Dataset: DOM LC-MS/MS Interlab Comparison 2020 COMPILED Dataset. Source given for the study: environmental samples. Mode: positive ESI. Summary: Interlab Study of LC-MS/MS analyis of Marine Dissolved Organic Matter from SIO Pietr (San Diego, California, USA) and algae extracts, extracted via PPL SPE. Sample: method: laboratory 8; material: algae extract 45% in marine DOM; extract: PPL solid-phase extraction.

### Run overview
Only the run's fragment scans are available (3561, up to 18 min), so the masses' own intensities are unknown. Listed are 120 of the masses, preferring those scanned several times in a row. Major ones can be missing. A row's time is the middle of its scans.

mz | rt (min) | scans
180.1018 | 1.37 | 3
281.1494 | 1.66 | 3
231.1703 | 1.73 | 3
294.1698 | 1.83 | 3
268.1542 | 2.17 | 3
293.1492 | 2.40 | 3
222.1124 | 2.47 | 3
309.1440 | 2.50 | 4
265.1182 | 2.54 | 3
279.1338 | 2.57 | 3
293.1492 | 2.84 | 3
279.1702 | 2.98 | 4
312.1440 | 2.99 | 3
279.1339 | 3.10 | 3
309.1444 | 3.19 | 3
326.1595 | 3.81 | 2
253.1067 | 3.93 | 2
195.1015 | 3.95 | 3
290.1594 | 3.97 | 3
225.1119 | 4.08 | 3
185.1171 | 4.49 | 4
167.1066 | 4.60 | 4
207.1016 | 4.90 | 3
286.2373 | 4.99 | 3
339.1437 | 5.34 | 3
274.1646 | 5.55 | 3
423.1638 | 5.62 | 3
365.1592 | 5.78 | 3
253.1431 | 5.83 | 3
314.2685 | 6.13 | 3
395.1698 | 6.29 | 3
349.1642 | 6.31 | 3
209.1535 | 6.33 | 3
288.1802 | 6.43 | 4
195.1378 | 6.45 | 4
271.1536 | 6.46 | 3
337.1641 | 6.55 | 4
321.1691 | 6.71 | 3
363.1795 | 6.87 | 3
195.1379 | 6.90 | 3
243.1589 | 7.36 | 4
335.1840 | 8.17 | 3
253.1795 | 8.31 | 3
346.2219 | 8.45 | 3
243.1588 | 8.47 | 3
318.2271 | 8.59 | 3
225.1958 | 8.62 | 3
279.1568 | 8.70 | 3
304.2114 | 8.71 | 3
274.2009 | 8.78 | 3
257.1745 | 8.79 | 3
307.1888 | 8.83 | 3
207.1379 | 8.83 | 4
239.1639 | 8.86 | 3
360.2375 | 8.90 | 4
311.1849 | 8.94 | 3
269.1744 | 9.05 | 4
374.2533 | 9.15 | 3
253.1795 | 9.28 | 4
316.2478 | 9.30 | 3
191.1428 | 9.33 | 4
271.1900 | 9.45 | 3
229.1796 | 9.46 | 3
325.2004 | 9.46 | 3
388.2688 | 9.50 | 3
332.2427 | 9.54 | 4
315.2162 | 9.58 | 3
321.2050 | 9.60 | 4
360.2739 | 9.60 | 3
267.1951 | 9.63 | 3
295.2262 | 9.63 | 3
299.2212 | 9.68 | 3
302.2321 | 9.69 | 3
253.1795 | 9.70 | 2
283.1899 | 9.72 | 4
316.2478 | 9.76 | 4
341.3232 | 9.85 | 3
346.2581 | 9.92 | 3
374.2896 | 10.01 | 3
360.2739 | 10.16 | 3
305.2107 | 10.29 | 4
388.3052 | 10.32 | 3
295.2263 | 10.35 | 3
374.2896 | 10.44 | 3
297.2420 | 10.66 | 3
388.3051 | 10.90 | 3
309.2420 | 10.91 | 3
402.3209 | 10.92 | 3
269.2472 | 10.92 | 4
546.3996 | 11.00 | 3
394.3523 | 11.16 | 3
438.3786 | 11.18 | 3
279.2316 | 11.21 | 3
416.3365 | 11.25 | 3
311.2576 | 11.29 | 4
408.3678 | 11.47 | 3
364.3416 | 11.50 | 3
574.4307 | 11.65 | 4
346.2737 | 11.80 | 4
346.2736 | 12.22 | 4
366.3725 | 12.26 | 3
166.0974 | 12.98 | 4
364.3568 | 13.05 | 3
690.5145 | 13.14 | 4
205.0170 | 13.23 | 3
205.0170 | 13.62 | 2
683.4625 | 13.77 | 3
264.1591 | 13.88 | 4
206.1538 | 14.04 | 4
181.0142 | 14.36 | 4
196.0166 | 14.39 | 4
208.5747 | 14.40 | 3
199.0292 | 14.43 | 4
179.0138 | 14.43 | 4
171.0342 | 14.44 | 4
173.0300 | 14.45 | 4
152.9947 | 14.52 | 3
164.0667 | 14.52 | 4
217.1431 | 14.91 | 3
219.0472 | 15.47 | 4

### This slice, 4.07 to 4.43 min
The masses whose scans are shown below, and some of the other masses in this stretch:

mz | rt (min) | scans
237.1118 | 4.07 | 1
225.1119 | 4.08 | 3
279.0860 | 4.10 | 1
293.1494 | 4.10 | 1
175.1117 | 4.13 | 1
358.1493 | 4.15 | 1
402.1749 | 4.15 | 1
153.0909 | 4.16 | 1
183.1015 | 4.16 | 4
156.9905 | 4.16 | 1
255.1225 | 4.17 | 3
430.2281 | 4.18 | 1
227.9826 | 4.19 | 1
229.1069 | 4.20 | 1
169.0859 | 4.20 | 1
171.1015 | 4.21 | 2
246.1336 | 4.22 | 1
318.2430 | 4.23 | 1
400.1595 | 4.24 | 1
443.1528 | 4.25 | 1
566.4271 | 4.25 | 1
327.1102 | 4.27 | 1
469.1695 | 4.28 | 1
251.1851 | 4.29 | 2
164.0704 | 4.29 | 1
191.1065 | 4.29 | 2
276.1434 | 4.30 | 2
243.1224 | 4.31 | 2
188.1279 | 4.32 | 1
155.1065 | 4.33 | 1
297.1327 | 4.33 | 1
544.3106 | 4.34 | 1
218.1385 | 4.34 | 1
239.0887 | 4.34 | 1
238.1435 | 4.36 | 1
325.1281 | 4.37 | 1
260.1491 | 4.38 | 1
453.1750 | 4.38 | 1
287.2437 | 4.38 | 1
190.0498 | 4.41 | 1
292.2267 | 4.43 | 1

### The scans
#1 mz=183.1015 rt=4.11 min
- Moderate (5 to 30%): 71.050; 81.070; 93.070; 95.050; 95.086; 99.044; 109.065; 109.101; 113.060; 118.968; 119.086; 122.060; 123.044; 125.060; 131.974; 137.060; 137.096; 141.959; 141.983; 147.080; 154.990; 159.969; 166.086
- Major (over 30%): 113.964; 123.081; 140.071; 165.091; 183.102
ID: Likely formula C10H14O3 ([M+H]+, ion C10H15O3+).
Fragment ions:
  183.102 C10H15O3+ precursor
  165.091 C10H13O2+ (loss of H2O)
  147.080 C10H11O+ (loss of 2 H2O)
  137.096 C9H13O+ (loss of CH2O2)
  137.060 C8H9O2+ (loss of C2H6O)
  125.060 C7H9O2+ (loss of C3H6O)
  123.081 C8H11O+ (loss of C2H4O2)
  123.044 C7H7O2+ (loss of C3H8O)
  119.086 C9H11+ (loss of CH2O2 + H2O)
  113.060 C6H9O2+ (loss of C4H6O)
  109.101 C8H13+ (loss of C2H2O3)
  109.065 C7H9O+ (loss of C3H6O2)
  99.044 C5H7O2+ (loss of C5H8O)
  95.086 C7H11+ (loss of C3H4O3)
  95.050 C6H7O+ (loss of C4H8O2)
  93.070 C7H9+ (loss of C3H6O3)
  81.070 C6H9+
  71.050 C4H7O+

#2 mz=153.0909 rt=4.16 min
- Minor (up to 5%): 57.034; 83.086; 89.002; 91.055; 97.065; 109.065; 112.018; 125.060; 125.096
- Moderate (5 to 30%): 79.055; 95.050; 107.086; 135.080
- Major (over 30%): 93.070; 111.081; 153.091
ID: Composition C9H13O2+; not identified further.
Fragment ions:
  153.091 C9H13O2+ precursor
  135.080 C9H11O+ (loss of H2O)
  125.096 C8H13O+ (loss of CO)
  111.081 C7H11O+ (loss of C2H2O)
  107.086 C8H11+ (loss of CH2O2)
  95.050 C6H7O+ (loss of C3H6O)
  93.070 C7H9+ (loss of C2H4O2)
  79.055 C6H7+ (loss of C3H6O2)

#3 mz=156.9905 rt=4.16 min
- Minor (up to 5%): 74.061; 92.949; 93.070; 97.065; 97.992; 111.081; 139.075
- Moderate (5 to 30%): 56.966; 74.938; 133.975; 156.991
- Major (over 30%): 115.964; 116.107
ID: Reads as inorganic or metal-containing ion. A better scan would help confirm this.

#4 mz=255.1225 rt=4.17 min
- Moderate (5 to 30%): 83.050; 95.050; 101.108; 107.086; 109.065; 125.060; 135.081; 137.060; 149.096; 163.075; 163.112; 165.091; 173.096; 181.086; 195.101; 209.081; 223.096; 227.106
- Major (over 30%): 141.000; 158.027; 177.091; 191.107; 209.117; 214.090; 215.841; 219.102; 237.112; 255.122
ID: Likely formula C13H18O5 ([M+H]+, ion C13H19O5+).
Fragment ions:
  255.122 C13H19O5+ precursor
  237.112 C13H17O4+ (loss of H2O)
  223.096 C12H15O4+ (loss of CH4O)
  219.102 C13H15O3+ (loss of 2 H2O)
  209.117 C12H17O3+ (loss of CH2O2)
  209.081 C11H13O4+ (loss of C2H6O)
  195.101 C11H15O3+ (loss of C2H4O2)
  191.107 C12H15O2+ (loss of CH2O2 + H2O)
  181.086 C10H13O3+ (loss of C3H6O2)
  177.091 C11H13O2+ (loss of C2H6O3)
  173.096 C12H13O+
  165.091 C10H13O2+ (loss of C3H6O3)
  163.112 C11H15O+ (loss of C2H4O4)
  163.075 C10H11O2+ (loss of C3H8O3)
  149.096 C10H13O+
  137.060 C8H9O2+
  135.081 C9H11O+
  125.060 C7H9O2+
  109.065 C7H9O+
  107.086 C8H11+
  95.050 C6H7O+
  83.050 C5H7O+

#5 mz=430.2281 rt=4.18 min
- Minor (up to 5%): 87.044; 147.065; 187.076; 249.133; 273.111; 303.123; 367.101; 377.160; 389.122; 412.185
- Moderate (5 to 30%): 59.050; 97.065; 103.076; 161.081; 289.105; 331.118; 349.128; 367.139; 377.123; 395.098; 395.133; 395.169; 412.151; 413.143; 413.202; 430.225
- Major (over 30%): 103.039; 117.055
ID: [M+NH4]+ of C17H32O11; best candidate, uncertain: COC(=O)COCCOCCOCCOCCOCCOCCOCC(=O)O.
Ranked candidates for C17H32O11 [M+NH4]+:
  COC(=O)COCCOCCOCCOCCOCCOCCOCC(=O)O (0.52)
  other (0.48)
Fragment ions:
  430.225 C17H36NO11+ precursor
  413.202 C17H33O11+ (loss of NH3)
  249.133 C11H21O6+
  187.076 C12H11O2+
  161.081 C7H13O4+
  147.065 C6H11O4+
  117.055 C5H9O3+
  103.076 C5H11O2+
  103.039 C4H7O3+
  97.065 C6H9O+
  87.044 C4H7O2+
  59.050 C3H7O+

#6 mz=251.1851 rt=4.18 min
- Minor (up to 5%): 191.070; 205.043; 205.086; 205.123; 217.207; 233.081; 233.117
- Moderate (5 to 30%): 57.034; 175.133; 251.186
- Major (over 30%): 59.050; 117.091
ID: Tentatively Tetrapropylene glycol, CC(O)COC(C)COC(C)COC(C)CO or a related isomer (C12H26O5, [M+H]+). Likely class: Organooxygen compounds.
Ranked candidates for C12H26O5 [M+H]+:
  Tetrapropylene glycol, CC(O)COC(C)COC(C)COC(C)CO (0.23)
  CC(O)COCC(C)OC(C)COCC(C)O (0.11)
  other (0.66)
Fragment ions:
  251.186 C12H27O5+ precursor
  175.133 C9H19O3+ (loss of C3H8O2)
  117.091 C6H13O2+
  59.050 C3H7O+
  57.034 C3H5O+

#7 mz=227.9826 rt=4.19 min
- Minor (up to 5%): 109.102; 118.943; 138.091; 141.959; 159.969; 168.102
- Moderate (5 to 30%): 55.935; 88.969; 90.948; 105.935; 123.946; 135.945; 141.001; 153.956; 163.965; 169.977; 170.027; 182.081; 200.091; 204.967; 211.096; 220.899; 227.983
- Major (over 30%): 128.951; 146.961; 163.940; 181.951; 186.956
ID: Reads as inorganic or metal-containing ion.

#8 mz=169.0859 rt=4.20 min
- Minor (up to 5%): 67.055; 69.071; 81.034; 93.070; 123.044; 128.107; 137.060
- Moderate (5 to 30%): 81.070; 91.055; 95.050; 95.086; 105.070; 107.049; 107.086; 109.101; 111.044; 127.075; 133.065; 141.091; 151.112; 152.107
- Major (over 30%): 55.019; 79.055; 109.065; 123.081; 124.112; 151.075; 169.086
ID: Composition C9H13O3+; not identified further.
Ranked candidates for C9H12O3 [M+H]+:
  3-methyl-2-(3-oxobutyl)-2H-furan-5-one, CC(=O)CCC1OC(=O)C=C1C (0.09)
  Epoxyoxophorone, CC1(C)CC(=O)C2OC2(C)C1=O (0.04)
  2-(3-oxobutyl)cyclopentane-1,3-dione, CC(=O)CCC1C(=O)CCC1=O (0.03)
  CC(=O)CCC1=C(C)COC1=O (in silico) (0.03)
  other (0.81)
Fragment ions:
  169.086 C9H13O3+ precursor
  151.075 C9H11O2+ (loss of H2O)
  141.091 C8H13O2+ (loss of CO)
  137.060 C8H9O2+ (loss of CH4O)
  133.065 C9H9O+ (loss of 2 H2O)
  127.075 C7H11O2+ (loss of C2H2O)
  123.081 C8H11O+ (loss of CH2O2)
  123.044 C7H7O2+ (loss of C2H6O)
  111.044 C6H7O2+ (loss of C3H6O)
  109.065 C7H9O+ (loss of C2H4O2)
  107.086 C8H11+ (loss of CH2O3)
  107.049 C7H7O+ (loss of C2H6O2)
  105.070 C8H9+ (loss of CH2O2 + H2O)
  95.086 C7H11+ (loss of C2H2O3)
  95.050 C6H7O+ (loss of C3H6O2)
  91.055 C7H7+ (loss of C2H6O3)
  81.070 C6H9+ (loss of C3H4O3)
  79.055 C6H7+ (loss of C3H6O3)
  67.055 C5H7+
  55.019 C3H3O+

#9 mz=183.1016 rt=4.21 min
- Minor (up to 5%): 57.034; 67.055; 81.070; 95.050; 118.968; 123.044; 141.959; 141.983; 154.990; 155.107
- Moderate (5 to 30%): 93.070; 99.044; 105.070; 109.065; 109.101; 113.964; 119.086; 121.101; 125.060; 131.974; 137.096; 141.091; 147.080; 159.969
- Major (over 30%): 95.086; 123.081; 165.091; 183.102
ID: Composition C10H15O3+; not identified further.
Fragment ions:
  183.102 C10H15O3+ precursor
  165.091 C10H13O2+ (loss of H2O)
  155.107 C9H15O2+ (loss of CO)
  147.080 C10H11O+ (loss of 2 H2O)
  141.091 C8H13O2+ (loss of C2H2O)
  137.096 C9H13O+ (loss of CH2O2)
  125.060 C7H9O2+ (loss of C3H6O)
  123.081 C8H11O+ (loss of C2H4O2)
  121.101 C9H13+ (loss of CH2O3)
  119.086 C9H11+ (loss of CH2O2 + H2O)
  109.101 C8H13+ (loss of C2H2O3)
  109.065 C7H9O+ (loss of C3H6O2)
  105.070 C8H9+ (loss of C2H6O3)
  99.044 C5H7O2+ (loss of C5H8O)
  95.086 C7H11+ (loss of C3H4O3)
  93.070 C7H9+ (loss of C3H6O3)

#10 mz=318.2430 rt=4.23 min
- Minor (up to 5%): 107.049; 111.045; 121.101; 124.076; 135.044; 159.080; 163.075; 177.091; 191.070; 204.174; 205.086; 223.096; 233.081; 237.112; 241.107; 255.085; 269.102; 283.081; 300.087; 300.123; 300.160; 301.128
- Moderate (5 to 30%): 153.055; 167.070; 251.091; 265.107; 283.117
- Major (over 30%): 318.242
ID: Likely calcium adduct ion: CaC14H36N3O2+.

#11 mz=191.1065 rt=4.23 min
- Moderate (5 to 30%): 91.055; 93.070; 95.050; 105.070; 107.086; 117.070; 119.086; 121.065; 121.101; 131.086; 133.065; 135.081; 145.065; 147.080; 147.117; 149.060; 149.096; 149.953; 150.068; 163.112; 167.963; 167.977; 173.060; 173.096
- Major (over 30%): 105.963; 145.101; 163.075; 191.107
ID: Composition C12H15O2+; not identified further.
Fragment ions:
  191.107 C12H15O2+ precursor
  173.096 C12H13O+ (loss of H2O)
  163.112 C11H15O+ (loss of CO)
  163.075 C10H11O2+ (loss of C2H4)
  150.068 C9H10O2+•
  149.096 C10H13O+ (loss of C2H2O)
  149.060 C9H9O2+ (loss of C3H6)
  147.117 C11H15+ (loss of CO2)
  147.080 C10H11O+ (loss of C2H4O)
  145.101 C11H13+ (loss of CH2O2)
  145.065 C10H9O+ (loss of C2H6O)
  135.081 C9H11O+ (loss of C3H4O)
  133.065 C9H9O+ (loss of C3H6O)
  131.086 C10H11+ (loss of C2H4O2)
  121.101 C9H13+ (loss of C3H2O2)
  121.065 C8H9O+ (loss of C4H6O)
  119.086 C9H11+ (loss of C3H4O2)
  117.070 C9H9+ (loss of C3H6O2)
  107.086 C8H11+ (loss of C4H4O2)
  105.070 C8H9+ (loss of C4H6O2)
  95.050 C6H7O+ (loss of C6H8O)
  93.070 C7H9+ (loss of C5H6O2)
  91.055 C7H7+

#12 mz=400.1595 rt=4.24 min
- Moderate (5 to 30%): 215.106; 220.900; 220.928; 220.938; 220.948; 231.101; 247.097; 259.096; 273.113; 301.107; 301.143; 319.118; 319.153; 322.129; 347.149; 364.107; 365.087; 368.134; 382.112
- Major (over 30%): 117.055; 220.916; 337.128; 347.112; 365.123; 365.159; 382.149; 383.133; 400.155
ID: Composition C18H26NO9+; not identified further.
Fragment ions:
  382.149 C18H24NO8+ (loss of H2O)
  368.134 C17H22NO8+ (loss of CH4O)
  365.123 C18H21O8+ (loss of H2O + NH3)
  347.112 C18H19O7+ (loss of 2 H2O + NH3)
  337.128 C17H21O7+ (loss of CH5NO2)
  322.129 C16H20NO6+ (loss of C2H6O3)
  319.118 C17H19O6+
  301.107 C17H17O5+
  273.113 C16H17O4+
  247.097 C14H15O4+
  215.106 C14H15O2+
  117.055 C5H9O3+

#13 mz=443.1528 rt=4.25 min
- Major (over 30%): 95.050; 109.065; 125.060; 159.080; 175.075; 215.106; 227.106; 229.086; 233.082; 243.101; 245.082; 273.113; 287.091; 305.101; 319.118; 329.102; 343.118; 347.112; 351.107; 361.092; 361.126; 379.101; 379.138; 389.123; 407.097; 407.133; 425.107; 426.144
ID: Reads as metal adduct ion.

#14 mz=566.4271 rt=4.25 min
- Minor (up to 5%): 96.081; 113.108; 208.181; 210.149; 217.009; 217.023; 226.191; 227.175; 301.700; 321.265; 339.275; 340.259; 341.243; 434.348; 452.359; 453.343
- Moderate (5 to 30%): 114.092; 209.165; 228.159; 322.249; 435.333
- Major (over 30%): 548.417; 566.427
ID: [M+H]+ of C30H55N5O5; best candidate, uncertain: O=C1CCCCCNC(=O)CCCCCNC(=O)CCCCCNC(=O)CCCCCNC(=O)CCCCCN1.
Ranked candidates for C30H55N5O5 [M+H]+:
  O=C1CCCCCNC(=O)CCCCCNC(=O)CCCCCNC(=O)CCCCCNC(=O)CCCCCN1 (0.58)
  other (0.42)
Fragment ions:
  566.427 C30H56N5O5+ precursor
  548.417 C30H54N5O4+ (loss of H2O)
  453.343 C24H45N4O4+
  435.333 C24H43N4O3+
  341.243 C18H33N2O4+
  322.249 C18H32N3O2+
  228.159 C12H22NO3+
  226.191 C12H24N3O+
  209.165 C12H21N2O+
  114.092 C6H12NO+
  113.108 C6H13N2+
  96.081 C6H10N+

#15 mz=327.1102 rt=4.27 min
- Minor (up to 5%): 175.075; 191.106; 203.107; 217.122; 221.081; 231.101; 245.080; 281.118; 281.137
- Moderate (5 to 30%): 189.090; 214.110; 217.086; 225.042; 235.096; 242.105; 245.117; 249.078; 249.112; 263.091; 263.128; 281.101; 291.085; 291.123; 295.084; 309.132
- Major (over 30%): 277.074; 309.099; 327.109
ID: Likely formula C15H19ClN2O4 ([M+H]+, ion C15H20ClN2O4+).
Fragment ions:
  327.109 C15H20ClN2O4+ precursor
  277.074 C14H14ClN2O2+
  263.128 C15H19O4+ (loss of HClN2)
  249.112 C14H17O4+ (loss of CH3ClN2)
  249.078 C13H14ClN2O+ (loss of C2H6O3)
  245.117 C15H17O3+ (loss of H3ClN2O)
  242.105 C14H14N2O2+•
  235.096 C13H15O4+ (loss of C2H5ClN2)
  225.042 C10H10ClN2O2+
  221.081 C12H13O4+
  217.122 C14H17O2+
  217.086 C13H13O3+
  203.107 C13H15O2+
  189.090 C12H13O2+
  175.075 C11H11O2+

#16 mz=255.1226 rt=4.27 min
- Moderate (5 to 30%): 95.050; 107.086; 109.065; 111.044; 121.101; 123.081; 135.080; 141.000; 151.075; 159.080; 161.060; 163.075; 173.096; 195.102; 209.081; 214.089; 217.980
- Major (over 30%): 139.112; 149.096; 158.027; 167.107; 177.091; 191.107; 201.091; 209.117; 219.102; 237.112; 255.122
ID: Likely formula C13H18O5 ([M+H]+, ion C13H19O5+).
Fragment ions:
  255.122 C13H19O5+ precursor
  237.112 C13H17O4+ (loss of H2O)
  219.102 C13H15O3+ (loss of 2 H2O)
  209.117 C12H17O3+ (loss of CH2O2)
  209.081 C11H13O4+ (loss of C2H6O)
  201.091 C13H13O2+ (loss of 3 H2O)
  195.102 C11H15O3+ (loss of C2H4O2)
  191.107 C12H15O2+ (loss of CH2O2 + H2O)
  177.091 C11H13O2+ (loss of C2H6O3)
  173.096 C12H13O+
  167.107 C10H15O2+ (loss of C3H4O3)
  163.075 C10H11O2+ (loss of C3H8O3)
  161.060 C10H9O2+
  159.080 C11H11O+
  151.075 C9H11O2+
  149.096 C10H13O+
  139.112 C9H15O+
  135.080 C9H11O+
  123.081 C8H11O+
  121.101 C9H13+
  111.044 C6H7O2+
  109.065 C7H9O+
  107.086 C8H11+
  95.050 C6H7O+

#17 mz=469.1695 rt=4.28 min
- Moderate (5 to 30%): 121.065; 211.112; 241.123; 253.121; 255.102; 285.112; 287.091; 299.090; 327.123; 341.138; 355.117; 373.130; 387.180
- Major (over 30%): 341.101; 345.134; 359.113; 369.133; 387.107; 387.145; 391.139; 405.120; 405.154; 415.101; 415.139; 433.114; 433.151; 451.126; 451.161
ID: Likely formula C22H28O11 ([M+H]+, ion C22H29O11+).
Fragment ions:
  451.161 C22H27O10+ (loss of H2O)
  433.151 C22H25O9+ (loss of 2 H2O)
  415.139 C22H23O8+ (loss of 3 H2O)
  405.154 C21H25O8+ (loss of CH2O2 + H2O)
  391.139 C20H23O8+ (loss of C2H6O3)
  387.145 C21H23O7+
  373.130 C20H21O7+
  369.133 C21H21O6+
  359.113 C19H19O7+
  355.117 C20H19O6+
  345.134 C19H21O6+
  327.123 C19H19O5+
  287.091 C16H15O5+
  285.112 C17H17O4+
  255.102 C16H15O3+
  241.123 C16H17O2+
  211.112 C15H15O+
  121.065 C8H9O+

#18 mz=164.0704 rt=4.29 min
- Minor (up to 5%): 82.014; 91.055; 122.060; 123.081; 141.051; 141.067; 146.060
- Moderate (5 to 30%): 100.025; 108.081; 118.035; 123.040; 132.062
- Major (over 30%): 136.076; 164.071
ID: Composition C9H10NO2+; not identified further.
Fragment ions:
  164.071 C9H10NO2+ precursor
  146.060 C9H8NO+ (loss of H2O)
  136.076 C8H10NO+ (loss of CO)
  108.081 C7H10N+ (loss of C2O2)

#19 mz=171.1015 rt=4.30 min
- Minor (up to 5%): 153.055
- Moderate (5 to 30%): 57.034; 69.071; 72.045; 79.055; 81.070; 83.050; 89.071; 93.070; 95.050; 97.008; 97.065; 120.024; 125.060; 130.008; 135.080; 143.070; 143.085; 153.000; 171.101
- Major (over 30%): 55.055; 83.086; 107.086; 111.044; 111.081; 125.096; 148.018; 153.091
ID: Composition C9H15O3+; not identified further.
Fragment ions:
  171.101 C9H15O3+ precursor
  153.091 C9H13O2+ (loss of H2O)
  143.070 C7H11O3+ (loss of C2H4)
  135.080 C9H11O+ (loss of 2 H2O)
  125.096 C8H13O+ (loss of CH2O2)
  125.060 C7H9O2+ (loss of C2H6O)
  111.081 C7H11O+ (loss of C2H4O2)
  111.044 C6H7O2+ (loss of C3H8O)
  107.086 C8H11+ (loss of CH2O2 + H2O)
  97.065 C6H9O+ (loss of C3H6O2)
  95.050 C6H7O+ (loss of C3H8O2)
  93.070 C7H9+ (loss of C2H6O3)
  83.086 C6H11+ (loss of C3H4O3)
  83.050 C5H7O+ (loss of C4H8O2)
  81.070 C6H9+ (loss of C3H6O3)
  79.055 C6H7+ (loss of C3H8O3)
  69.071 C5H9+
  57.034 C3H5O+
  55.055 C4H7+

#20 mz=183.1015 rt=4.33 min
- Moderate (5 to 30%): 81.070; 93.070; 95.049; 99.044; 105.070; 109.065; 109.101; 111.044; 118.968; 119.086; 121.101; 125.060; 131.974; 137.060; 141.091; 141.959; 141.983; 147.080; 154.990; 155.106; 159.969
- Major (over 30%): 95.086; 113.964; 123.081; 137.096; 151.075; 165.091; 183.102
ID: Likely formula C10H14O3 ([M+H]+, ion C10H15O3+).
Fragment ions:
  183.102 C10H15O3+ precursor
  165.091 C10H13O2+ (loss of H2O)
  155.106 C9H15O2+ (loss of CO)
  151.075 C9H11O2+ (loss of CH4O)
  147.080 C10H11O+ (loss of 2 H2O)
  141.091 C8H13O2+ (loss of C2H2O)
  137.096 C9H13O+ (loss of CH2O2)
  137.060 C8H9O2+ (loss of C2H6O)
  125.060 C7H9O2+ (loss of C3H6O)
  123.081 C8H11O+ (loss of C2H4O2)
  121.101 C9H13+ (loss of CH2O3)
  119.086 C9H11+ (loss of CH2O2 + H2O)
  111.044 C6H7O2+ (loss of C4H8O)
  109.101 C8H13+ (loss of C2H2O3)
  109.065 C7H9O+ (loss of C3H6O2)
  105.070 C8H9+ (loss of C2H6O3)
  99.044 C5H7O2+ (loss of C5H8O)
  95.086 C7H11+ (loss of C3H4O3)
  95.049 C6H7O+ (loss of C4H8O2)
  93.070 C7H9+ (loss of C3H6O3)
  81.070 C6H9+

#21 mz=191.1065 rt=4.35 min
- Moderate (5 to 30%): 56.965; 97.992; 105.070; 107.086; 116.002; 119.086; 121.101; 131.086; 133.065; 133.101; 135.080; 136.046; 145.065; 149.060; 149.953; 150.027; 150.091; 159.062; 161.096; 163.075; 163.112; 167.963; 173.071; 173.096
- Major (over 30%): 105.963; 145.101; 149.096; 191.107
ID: Composition C12H15O2+; not identified further.
Fragment ions:
  191.107 C12H15O2+ precursor
  173.096 C12H13O+ (loss of H2O)
  163.112 C11H15O+ (loss of CO)
  163.075 C10H11O2+ (loss of C2H4)
  161.096 C11H13O+ (loss of CH2O)
  149.096 C10H13O+ (loss of C2H2O)
  149.060 C9H9O2+ (loss of C3H6)
  145.101 C11H13+ (loss of CH2O2)
  145.065 C10H9O+ (loss of C2H6O)
  135.080 C9H11O+ (loss of C3H4O)
  133.101 C10H13+ (loss of C2H2O2)
  133.065 C9H9O+ (loss of C3H6O)
  131.086 C10H11+ (loss of C2H4O2)
  121.101 C9H13+ (loss of C3H2O2)
  119.086 C9H11+ (loss of C3H4O2)
  107.086 C8H11+ (loss of C4H4O2)
  105.070 C8H9+ (loss of C4H6O2)

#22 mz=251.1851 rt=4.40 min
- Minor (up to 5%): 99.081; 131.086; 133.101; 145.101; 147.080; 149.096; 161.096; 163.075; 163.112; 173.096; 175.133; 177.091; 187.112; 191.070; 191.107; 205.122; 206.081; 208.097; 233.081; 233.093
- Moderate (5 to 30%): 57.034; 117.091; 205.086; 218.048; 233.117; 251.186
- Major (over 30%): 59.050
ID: Likely formula C12H26O5 ([M+H]+, ion C12H27O5+). A better scan would help confirm this.
Ranked candidates for C12H26O5 [M+H]+:
  Tetrapropylene glycol, CC(O)COC(C)COC(C)COC(C)CO (0.47)
  CC(O)COC(C)COCC(C)OCC(C)O (0.05)
  1-[2-[2-(2-hydroxypropoxy)propoxy]propoxy]propan-2-ol, CC(O)COCC(C)OCC(C)OCC(C)O (0.05)
  CC(O)COCC(C)OC(C)COCC(C)O (0.04)
  other (0.39)
Fragment ions:
  251.186 C12H27O5+ precursor
  117.091 C6H13O2+
  59.050 C3H7O+
  57.034 C3H5O+

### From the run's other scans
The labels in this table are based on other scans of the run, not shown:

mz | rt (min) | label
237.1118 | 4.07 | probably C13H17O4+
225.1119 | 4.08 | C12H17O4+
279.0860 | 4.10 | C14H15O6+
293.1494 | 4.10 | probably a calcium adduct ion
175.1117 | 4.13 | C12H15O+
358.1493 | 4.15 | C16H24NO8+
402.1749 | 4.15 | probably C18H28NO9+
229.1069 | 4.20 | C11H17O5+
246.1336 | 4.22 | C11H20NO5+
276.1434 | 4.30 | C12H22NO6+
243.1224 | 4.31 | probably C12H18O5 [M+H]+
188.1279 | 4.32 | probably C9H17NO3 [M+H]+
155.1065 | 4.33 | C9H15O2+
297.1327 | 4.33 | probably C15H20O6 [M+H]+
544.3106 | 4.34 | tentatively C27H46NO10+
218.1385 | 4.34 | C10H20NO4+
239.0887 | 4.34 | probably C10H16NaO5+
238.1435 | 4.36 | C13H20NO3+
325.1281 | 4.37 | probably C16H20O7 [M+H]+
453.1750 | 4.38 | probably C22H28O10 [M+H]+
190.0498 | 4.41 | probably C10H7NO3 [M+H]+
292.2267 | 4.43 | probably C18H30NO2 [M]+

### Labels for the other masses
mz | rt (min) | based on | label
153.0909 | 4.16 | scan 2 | C9H13O2+
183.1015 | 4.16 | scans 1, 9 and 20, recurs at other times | probably C10H14O3 [M+H]+ (perhaps background, or a peak's tail)
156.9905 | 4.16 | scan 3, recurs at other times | probably an inorganic or metal-containing ion (perhaps background, or a peak's tail)
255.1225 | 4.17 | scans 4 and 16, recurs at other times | probably C13H18O5 [M+H]+ (perhaps background, or a peak's tail)
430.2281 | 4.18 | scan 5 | tentatively COC(=O)COCCOCCOCCOCCOCCOCCOCC(=O)O, C17H32O11 [M+NH4]+, usually a lab contaminant
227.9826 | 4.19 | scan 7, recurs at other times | probably an inorganic or metal-containing ion (perhaps background, or a peak's tail)
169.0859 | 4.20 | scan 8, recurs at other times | C9H13O3+ (perhaps background, or a peak's tail)
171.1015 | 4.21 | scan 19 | C9H15O3+
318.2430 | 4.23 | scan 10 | probably a calcium adduct ion
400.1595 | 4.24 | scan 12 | C18H26NO9+
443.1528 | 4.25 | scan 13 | probably a metal adduct ion
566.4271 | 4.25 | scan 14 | tentatively O=C1CCCCCNC(=O)CCCCCNC(=O)CCCCCNC(=O)CCCCCNC(=O)CCCCCN1, C30H55N5O5 [M+H]+, usually a lab contaminant
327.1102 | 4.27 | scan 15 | probably C15H19ClN2O4 [M+H]+
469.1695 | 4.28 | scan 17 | probably C22H28O11 [M+H]+
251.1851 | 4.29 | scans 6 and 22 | tentatively Tetrapropylene glycol or an isomer, C12H26O5 [M+H]+, usually a lab contaminant
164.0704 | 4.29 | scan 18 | C9H10NO2+
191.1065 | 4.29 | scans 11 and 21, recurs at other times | C12H15O2+ (perhaps background, or a peak's tail)
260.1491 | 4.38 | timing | probably [M+NH4]+ of the molecule that gives 243.1224 (C12H18O5)
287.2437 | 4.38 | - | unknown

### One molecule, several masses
- At 4.31 min, 2 masses probably come from one molecule, C12H18O5: 243.1224 [M+H]+ and 260.1491 [M+NH4]+.